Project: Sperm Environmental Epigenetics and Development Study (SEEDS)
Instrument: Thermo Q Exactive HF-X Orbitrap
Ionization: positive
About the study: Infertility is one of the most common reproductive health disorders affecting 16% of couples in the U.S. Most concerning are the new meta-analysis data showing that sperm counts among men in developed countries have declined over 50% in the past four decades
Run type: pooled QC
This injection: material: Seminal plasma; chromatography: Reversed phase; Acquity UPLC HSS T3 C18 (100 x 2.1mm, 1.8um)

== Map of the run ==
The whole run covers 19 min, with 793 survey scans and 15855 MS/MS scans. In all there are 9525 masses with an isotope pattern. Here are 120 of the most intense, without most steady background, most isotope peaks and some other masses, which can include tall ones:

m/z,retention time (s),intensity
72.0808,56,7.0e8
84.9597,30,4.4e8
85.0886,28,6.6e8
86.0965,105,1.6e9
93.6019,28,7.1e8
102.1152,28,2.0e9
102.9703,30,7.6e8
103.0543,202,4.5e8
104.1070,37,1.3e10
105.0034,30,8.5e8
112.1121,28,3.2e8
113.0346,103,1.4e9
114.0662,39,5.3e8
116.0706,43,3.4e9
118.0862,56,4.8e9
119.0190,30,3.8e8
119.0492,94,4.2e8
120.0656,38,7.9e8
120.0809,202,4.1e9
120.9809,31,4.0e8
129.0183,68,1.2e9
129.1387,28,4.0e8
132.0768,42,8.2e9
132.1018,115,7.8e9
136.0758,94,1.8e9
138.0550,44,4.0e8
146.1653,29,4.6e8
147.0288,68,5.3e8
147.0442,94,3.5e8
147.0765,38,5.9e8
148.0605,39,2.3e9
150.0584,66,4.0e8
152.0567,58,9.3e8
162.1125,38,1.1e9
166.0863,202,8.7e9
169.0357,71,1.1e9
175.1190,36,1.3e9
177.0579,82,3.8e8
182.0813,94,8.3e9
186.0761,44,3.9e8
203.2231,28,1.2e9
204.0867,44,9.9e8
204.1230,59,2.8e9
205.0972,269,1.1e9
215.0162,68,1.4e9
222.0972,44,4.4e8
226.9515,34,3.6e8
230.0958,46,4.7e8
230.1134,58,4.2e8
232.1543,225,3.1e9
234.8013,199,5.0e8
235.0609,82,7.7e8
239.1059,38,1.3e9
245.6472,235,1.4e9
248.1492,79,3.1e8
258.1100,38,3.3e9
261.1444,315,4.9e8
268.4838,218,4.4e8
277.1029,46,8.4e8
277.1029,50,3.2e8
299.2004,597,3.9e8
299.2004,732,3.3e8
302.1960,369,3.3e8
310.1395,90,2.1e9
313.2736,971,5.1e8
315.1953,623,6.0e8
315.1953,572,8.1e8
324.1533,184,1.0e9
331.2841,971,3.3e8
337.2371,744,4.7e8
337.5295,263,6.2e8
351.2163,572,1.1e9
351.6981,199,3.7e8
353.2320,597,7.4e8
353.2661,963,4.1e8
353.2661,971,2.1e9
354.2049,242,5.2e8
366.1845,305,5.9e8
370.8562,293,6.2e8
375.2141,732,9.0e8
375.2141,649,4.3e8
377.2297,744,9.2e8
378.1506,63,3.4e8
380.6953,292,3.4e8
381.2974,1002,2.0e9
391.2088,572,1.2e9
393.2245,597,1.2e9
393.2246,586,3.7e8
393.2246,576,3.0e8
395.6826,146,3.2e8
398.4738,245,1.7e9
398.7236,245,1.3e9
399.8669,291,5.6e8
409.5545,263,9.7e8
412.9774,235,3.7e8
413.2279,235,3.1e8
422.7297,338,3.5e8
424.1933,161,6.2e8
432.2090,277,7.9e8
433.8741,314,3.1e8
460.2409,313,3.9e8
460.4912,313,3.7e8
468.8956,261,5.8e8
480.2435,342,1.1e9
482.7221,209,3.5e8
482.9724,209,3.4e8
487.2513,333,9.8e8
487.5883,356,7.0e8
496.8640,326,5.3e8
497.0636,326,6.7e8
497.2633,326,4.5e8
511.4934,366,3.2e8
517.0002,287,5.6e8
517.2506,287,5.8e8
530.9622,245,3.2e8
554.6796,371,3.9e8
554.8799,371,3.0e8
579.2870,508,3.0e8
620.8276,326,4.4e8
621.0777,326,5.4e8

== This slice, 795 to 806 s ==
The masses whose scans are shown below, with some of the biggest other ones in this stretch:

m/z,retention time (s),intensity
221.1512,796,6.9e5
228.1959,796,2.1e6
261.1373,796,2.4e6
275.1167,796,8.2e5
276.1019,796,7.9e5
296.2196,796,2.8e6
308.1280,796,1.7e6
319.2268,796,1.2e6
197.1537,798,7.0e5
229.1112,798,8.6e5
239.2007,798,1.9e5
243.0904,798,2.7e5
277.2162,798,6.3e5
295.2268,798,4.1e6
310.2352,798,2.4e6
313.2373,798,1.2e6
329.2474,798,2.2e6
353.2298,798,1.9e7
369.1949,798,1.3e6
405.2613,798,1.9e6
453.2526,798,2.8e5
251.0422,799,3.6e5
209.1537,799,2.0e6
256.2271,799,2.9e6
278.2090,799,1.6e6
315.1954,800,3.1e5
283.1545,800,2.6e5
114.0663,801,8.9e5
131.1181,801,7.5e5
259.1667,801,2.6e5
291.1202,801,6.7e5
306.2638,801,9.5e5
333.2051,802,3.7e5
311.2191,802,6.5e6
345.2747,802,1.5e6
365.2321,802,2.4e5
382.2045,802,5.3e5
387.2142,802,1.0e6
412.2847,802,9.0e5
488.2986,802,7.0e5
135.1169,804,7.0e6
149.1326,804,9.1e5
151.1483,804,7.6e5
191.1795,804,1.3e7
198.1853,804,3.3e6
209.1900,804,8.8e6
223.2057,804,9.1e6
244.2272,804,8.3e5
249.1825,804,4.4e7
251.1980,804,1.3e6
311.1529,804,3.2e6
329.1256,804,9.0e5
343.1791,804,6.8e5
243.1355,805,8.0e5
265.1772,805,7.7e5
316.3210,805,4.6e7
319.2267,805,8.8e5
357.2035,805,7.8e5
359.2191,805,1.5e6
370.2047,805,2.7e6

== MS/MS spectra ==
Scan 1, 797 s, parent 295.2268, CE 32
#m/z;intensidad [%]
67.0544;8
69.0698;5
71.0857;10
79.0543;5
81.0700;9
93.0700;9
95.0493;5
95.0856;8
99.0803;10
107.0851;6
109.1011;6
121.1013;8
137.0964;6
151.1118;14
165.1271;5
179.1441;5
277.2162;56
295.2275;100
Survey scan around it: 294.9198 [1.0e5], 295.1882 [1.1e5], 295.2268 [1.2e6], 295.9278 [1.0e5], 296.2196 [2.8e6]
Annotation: Composition C18H31O3+; not identified further.
Fragment ions: 295.2275 C18H31O3+ (precursor); 277.2162 C18H29O2+; 179.1441 C12H19O+; 165.1271 C11H17O+; 151.1118 C10H15O+; 137.0964 C9H13O+; 121.1013 C9H13+; 109.1011 C8H13+; 107.0851 C8H11+; 99.0803 C6H11O+; 95.0856 C7H11+; 95.0493 C6H7O+; 93.0700 C7H9+; 81.0700 C6H9+; 79.0543 C6H7+; 71.0857 C5H11+; 69.0698 C5H9+; 67.0544 C5H7+

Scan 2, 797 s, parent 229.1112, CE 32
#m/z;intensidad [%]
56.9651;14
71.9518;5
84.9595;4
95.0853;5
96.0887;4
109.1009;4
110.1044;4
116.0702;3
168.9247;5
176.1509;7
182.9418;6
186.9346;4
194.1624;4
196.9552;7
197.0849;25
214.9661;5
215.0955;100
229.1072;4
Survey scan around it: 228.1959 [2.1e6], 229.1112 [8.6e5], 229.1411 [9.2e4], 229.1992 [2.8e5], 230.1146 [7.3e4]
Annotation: Losses from the precursor: CH4O to 197.0849. By mass alone: 95.0853 C7H11+. Formula: undetermined. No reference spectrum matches.

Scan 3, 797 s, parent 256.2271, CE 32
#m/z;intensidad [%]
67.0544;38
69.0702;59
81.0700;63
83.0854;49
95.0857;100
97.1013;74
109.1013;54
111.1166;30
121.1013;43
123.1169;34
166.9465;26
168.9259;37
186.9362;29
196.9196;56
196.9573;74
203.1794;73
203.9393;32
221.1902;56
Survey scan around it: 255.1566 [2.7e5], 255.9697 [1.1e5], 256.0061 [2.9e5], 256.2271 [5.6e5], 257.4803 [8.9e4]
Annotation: Likely formula C15H26O2 ([M+NH4]+, ion C15H30NO2+). The spectrum may be mixed.
Fragment ions: 221.1902 C15H25O+; 203.1794 C15H23+; 123.1169 C9H15+; 121.1013 C9H13+; 111.1166 C8H15+; 109.1013 C8H13+; 97.1013 C7H13+; 95.0857 C7H11+; 83.0854 C6H11+; 81.0700 C6H9+; 69.0702 C5H9+; 67.0544 C5H7+

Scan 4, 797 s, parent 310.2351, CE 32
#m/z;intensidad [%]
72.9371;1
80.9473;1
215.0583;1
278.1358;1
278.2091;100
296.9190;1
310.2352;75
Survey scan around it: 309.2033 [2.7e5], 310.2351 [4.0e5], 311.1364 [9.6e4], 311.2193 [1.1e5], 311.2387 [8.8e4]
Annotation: Tentatively Lauryl diethanolamide, CCCCCCCCCCCC(=O)N(CCO)CCO or a related isomer (C16H33NO3, [M+Na]+). Another ion of the same compound would help confirm this.
Fragment ions: 310.2352 C16H33NNaO3+ (precursor); 278.2091 C15H29NNaO2+

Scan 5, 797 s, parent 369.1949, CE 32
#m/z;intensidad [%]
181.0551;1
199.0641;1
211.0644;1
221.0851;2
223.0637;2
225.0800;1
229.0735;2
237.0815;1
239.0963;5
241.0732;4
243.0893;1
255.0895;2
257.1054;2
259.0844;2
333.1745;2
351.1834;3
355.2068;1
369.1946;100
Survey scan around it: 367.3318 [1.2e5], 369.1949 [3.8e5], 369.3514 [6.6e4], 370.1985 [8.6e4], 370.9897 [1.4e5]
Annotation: Losses from the precursor: H2O to 351.1834, 2 H2O to 333.1745. Formula: undetermined. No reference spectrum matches.

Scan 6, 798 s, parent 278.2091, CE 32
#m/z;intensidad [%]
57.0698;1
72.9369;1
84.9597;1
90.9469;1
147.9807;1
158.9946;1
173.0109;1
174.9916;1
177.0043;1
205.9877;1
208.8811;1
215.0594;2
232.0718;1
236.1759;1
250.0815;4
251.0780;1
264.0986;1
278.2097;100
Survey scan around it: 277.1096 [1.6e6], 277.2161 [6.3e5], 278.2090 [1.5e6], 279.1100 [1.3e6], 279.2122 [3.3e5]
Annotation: Appears at about the same time as scan 4, which has this ion among its fragments, so it may be a piece formed before the scan. Without that clue: Composition C15H29NNaO2+; not identified further. Another ion of the same compound would help confirm this.

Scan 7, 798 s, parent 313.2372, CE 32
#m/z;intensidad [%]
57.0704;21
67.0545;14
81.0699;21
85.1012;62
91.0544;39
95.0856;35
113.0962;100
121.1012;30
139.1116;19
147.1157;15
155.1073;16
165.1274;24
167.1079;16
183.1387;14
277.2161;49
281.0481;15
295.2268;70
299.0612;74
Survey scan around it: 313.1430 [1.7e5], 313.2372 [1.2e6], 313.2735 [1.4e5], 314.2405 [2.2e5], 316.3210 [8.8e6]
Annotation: Losses from the precursor: H2O to 295.2268, 2 H2O to 277.2161. By mass alone: 165.1274 C11H17O+, 155.1073 C9H15O2+, 139.1116 C9H15O+, 121.1012 C9H13+, 113.0962 C7H13O+, 95.0856 C7H11+, 91.0544 C7H7+, 85.1012 C6H13+, 81.0699 C6H9+, 67.0545 C5H7+, 57.0704 C4H9+. Formula: undetermined. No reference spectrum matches.

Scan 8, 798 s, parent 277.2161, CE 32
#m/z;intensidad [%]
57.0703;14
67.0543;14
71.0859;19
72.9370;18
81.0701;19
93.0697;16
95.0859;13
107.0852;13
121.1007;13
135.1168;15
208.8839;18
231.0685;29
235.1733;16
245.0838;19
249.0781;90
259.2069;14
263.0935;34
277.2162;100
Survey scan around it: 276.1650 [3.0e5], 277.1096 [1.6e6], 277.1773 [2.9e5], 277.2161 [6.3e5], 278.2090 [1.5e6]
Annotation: Elutes with scan 1, which has this ion among its fragments, so it may be a piece formed before the scan. Without that clue: Composition C18H29O2+; not identified further. The spectrum may be mixed.

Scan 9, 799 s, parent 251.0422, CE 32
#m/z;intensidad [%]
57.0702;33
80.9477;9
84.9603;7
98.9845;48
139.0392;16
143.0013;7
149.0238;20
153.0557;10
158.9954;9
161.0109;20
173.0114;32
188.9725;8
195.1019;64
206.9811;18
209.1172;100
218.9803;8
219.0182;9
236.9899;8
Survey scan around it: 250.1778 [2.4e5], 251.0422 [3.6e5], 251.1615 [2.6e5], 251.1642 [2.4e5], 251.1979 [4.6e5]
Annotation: By mass alone: 139.0392 C7H7O3+, 57.0702 C4H9+. Formula: undetermined. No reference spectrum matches. The spectrum may be mixed.

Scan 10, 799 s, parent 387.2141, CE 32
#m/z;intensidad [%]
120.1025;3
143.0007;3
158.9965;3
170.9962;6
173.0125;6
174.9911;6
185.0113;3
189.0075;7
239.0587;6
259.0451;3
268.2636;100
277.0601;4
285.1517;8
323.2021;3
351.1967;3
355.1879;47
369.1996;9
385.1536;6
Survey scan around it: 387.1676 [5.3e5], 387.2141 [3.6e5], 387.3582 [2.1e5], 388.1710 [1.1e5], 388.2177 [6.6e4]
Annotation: Composition C21H32NaO5+; not identified further. A better scan would help confirm this. The spectrum may be mixed.

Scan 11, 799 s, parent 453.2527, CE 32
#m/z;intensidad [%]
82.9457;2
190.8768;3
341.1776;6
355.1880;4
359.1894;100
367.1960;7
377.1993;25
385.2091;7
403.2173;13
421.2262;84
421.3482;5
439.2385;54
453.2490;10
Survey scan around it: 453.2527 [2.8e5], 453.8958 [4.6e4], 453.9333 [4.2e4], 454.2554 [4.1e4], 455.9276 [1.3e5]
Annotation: Losses from the precursor: CH4O to 421.2262. Candidate ion formulas, none certain: C22H37N4O4S+, score 0.13. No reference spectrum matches.

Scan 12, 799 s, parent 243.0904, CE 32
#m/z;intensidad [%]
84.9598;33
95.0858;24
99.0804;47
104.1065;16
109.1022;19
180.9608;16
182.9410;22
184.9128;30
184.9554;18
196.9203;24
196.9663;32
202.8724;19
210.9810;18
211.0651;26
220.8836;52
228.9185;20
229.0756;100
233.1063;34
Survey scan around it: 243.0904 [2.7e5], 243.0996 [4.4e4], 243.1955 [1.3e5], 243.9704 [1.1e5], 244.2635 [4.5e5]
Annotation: By mass alone: 104.1065 C5H14NO+, 99.0804 C6H11O+, 95.0858 C7H11+. Formula: undetermined. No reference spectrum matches. The spectrum may be mixed.

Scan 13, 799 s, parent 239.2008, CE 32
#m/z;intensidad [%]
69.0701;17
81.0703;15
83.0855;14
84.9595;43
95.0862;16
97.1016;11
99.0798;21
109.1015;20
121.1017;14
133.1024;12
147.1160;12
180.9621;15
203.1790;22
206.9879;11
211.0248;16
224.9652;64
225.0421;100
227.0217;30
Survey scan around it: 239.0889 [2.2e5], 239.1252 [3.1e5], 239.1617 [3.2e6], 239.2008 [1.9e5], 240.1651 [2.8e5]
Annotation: Elutes with scan 3, and together they fit one molecule, C15H26O2, as [M+NH4]+ there and [M+H]+ here. The ion is then C15H27O2+.

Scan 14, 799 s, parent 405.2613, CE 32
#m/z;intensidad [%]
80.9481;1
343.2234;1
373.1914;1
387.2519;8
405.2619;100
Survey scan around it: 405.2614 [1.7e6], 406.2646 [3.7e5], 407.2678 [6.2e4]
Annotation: Composition C22H38NaO5+; not identified further.
Fragment ions: 405.2619 C22H38NaO5+ (precursor); 387.2519 C22H36NaO4+; 343.2234 C20H32NaO3+
Possible structures for C22H38O5 [M+Na]+ (probability): misoprostol, CCCCC(C)(O)CC=CC1C(O)CC(=O)C1CCCCCCC(=O)OC (0.16); 15(R)-15-methyl Prostaglandin F2-alpha methyl ester, CCCCCC(C)(O)C=CC1C(O)CC(O)C1CC=CCCCC(=O)OC (0.07); CCCCC(C)(O)CC=CC1C(O)CC(=O)C1CCCCCCC(=O)CO (0.05); none of these (0.72)

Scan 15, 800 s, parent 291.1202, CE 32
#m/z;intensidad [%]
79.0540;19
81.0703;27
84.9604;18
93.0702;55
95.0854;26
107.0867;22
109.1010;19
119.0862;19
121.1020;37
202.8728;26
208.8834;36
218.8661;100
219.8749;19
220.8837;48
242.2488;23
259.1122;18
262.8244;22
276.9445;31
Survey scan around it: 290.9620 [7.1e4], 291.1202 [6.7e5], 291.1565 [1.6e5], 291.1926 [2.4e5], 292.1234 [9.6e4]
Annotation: By mass alone: 119.0862 C9H11+, 109.1010 C8H13+, 95.0854 C7H11+, 93.0702 C7H9+, 81.0703 C6H9+, 79.0540 C6H7+. Formula: undetermined. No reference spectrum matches.

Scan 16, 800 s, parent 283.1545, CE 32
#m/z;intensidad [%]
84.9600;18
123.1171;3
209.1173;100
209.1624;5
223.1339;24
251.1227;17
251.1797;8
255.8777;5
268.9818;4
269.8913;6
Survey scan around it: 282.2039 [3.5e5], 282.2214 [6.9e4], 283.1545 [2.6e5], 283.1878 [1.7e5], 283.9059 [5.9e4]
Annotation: Likely formula C15H22O5 ([M+H]+, ion C15H23O5+).
Fragment ions: 223.1339 C13H19O3+; 209.1173 C12H17O3+

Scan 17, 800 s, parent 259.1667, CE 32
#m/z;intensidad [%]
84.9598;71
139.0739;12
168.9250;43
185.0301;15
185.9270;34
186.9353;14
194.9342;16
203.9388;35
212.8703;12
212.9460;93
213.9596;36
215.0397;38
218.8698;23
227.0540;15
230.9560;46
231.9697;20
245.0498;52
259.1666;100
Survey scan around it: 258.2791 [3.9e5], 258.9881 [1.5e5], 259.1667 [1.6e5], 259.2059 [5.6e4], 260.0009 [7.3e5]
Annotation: Composition C15H24NaO2+; not identified further. Another ion of the same compound would help confirm this. Some main peaks are unassigned, so the spectrum may be mixed. The spectrum may be mixed.

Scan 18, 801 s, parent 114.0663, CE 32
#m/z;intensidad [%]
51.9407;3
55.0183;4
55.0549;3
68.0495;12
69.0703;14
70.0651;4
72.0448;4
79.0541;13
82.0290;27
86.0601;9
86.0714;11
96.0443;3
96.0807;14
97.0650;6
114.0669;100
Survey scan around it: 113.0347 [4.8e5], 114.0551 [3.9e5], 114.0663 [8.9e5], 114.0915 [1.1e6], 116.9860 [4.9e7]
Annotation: Composition C4H8N3O+; not identified further. The spectrum may be mixed.

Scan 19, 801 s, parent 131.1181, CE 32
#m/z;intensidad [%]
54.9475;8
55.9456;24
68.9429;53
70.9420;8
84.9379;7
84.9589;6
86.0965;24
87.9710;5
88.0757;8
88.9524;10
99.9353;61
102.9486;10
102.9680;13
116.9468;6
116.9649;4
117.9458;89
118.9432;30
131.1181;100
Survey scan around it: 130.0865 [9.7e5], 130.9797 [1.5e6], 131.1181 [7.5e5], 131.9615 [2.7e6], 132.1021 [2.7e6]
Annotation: Reads as inorganic or metal-containing ion. The spectrum may be mixed.

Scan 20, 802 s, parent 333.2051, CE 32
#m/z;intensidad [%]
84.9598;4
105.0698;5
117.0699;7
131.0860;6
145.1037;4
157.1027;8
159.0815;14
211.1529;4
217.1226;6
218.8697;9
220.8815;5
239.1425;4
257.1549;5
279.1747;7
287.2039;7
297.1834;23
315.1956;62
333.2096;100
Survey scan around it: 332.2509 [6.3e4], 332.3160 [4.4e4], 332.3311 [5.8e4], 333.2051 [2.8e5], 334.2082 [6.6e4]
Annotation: Losses from the precursor: H2O to 315.1956, 2 H2O to 297.1834, 3 H2O to 279.1747. By mass alone: 131.0860 C10H11+, 117.0699 C9H9+, 105.0698 C8H9+. Formula: undetermined. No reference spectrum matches.

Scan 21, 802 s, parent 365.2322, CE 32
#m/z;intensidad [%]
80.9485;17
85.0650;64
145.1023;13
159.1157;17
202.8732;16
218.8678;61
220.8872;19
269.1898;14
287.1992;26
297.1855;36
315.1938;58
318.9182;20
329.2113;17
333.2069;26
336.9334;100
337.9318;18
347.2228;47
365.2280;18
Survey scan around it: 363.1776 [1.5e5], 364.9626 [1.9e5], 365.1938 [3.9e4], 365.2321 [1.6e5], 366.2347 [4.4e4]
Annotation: Tentative composition C21H33O5+. The spectrum may be mixed.

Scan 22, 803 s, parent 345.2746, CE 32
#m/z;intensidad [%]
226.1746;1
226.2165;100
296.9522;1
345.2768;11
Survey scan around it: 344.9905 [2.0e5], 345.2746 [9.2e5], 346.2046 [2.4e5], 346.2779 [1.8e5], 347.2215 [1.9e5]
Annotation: Composition C18H37N2O4+; not identified further. Class: Carboxylic acids and derivatives.
Fragment ions: 345.2768 C18H37N2O4+ (precursor); 226.2165 C14H28NO+
Possible structures for C18H36N2O4 [M+H]+ (probability): CCCCCCCCCCCC(=O)NCCN(CCO)CC(=O)O (0.16); none of these (0.84)

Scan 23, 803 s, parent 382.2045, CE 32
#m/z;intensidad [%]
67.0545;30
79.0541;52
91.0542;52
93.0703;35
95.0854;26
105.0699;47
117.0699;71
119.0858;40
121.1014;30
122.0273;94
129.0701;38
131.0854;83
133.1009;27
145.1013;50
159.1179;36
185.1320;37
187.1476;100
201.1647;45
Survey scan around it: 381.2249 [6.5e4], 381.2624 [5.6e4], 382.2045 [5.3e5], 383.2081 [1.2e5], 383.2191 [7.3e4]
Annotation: Likely formula C20H31NO4S ([M+H]+, ion C20H32NO4S+). Class: Carboxylic acids and derivatives.
Fragment ions: 201.1647 C15H21+; 187.1476 C14H19+; 185.1320 C14H17+; 159.1179 C12H15+; 145.1013 C11H13+; 133.1009 C10H13+; 131.0854 C10H11+; 129.0701 C10H9+; 122.0273 C3H8NO2S+; 121.1014 C9H13+; 119.0858 C9H11+; 117.0699 C9H9+; 105.0699 C8H9+; 95.0854 C7H11+; 93.0703 C7H9+; 91.0542 C7H7+; 79.0541 C6H7+; 67.0545 C5H7+

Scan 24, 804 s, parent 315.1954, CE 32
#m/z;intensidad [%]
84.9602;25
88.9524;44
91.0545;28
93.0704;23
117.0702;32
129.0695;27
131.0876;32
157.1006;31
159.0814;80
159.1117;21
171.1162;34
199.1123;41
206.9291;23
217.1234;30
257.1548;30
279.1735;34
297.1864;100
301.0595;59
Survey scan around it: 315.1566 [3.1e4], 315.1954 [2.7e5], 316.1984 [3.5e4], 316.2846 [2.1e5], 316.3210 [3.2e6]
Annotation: Losses from the precursor: 2 H2O to 279.1735. By mass alone: 129.0695 C10H9+, 117.0702 C9H9+, 93.0704 C7H9+, 91.0545 C7H7+. Formula: undetermined. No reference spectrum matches.

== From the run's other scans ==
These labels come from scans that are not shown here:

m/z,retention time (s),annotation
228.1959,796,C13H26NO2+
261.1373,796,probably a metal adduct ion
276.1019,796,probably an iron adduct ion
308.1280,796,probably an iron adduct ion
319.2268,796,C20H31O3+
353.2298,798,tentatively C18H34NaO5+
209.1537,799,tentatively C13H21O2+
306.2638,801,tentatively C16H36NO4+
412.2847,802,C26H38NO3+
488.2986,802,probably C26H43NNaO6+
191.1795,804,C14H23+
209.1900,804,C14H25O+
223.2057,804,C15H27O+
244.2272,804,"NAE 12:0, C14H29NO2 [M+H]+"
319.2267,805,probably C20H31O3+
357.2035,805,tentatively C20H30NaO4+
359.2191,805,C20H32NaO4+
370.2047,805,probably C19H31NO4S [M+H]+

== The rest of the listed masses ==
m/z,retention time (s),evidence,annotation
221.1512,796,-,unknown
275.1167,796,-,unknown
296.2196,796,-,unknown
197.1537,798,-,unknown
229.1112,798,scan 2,unknown
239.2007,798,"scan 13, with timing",probably [M+H]+ of the molecule that gives 256.2271 (C15H26O2)
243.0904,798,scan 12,unknown
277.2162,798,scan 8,probably C18H29O2+ (the spectrum may be mixed)
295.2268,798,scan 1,C18H31O3+
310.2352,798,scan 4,"tentatively Lauryl diethanolamide or an isomer, C16H33NO3 [M+Na]+, usually a lab contaminant"
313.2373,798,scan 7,unknown
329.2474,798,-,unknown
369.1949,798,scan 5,unknown
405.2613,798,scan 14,C22H38NaO5+
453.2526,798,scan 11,unknown
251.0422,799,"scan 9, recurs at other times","unknown (perhaps background, or a peak's tail)"
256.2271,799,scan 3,probably C15H26O2 [M+NH4]+ (the spectrum may be mixed)
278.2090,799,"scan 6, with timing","C15H29NNaO2+, probably an in-source fragment of the molecule that gives 310.2352 (tentatively Lauryl diethanolamide or an isomer), usually a lab contaminant"
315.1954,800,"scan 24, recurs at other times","unknown (perhaps background, or a peak's tail)"
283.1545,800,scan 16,probably C15H22O5 [M+H]+
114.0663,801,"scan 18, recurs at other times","probably C4H8N3O+ (the spectrum may be mixed) (perhaps background, or a peak's tail)"
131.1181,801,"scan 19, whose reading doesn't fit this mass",unknown
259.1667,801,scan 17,probably C15H24NaO2+ (the spectrum may be mixed)
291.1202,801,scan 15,unknown
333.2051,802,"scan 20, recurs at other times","unknown (perhaps background, or a peak's tail)"
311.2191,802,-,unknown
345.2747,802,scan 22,C18H37N2O4+
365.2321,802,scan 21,tentatively C21H33O5+ (the spectrum may be mixed)
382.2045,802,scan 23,probably C20H31NO4S [M+H]+
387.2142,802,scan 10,probably C21H32NaO5+ (the spectrum may be mixed)
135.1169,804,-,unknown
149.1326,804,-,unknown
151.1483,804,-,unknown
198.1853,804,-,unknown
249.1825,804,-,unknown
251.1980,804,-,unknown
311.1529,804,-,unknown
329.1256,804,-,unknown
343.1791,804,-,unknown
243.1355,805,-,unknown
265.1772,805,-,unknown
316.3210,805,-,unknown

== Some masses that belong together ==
- At 798 s, 2 masses probably come from one molecule, tentatively Lauryl diethanolamide or an isomer (C16H33NO3), usually a lab contaminant: 310.2352 [M+Na]+ and 278.2090 fragment.
- At 799 s, 2 masses probably come from one molecule, C15H26O2: 256.2271 [M+NH4]+ and 239.2007 [M+H]+.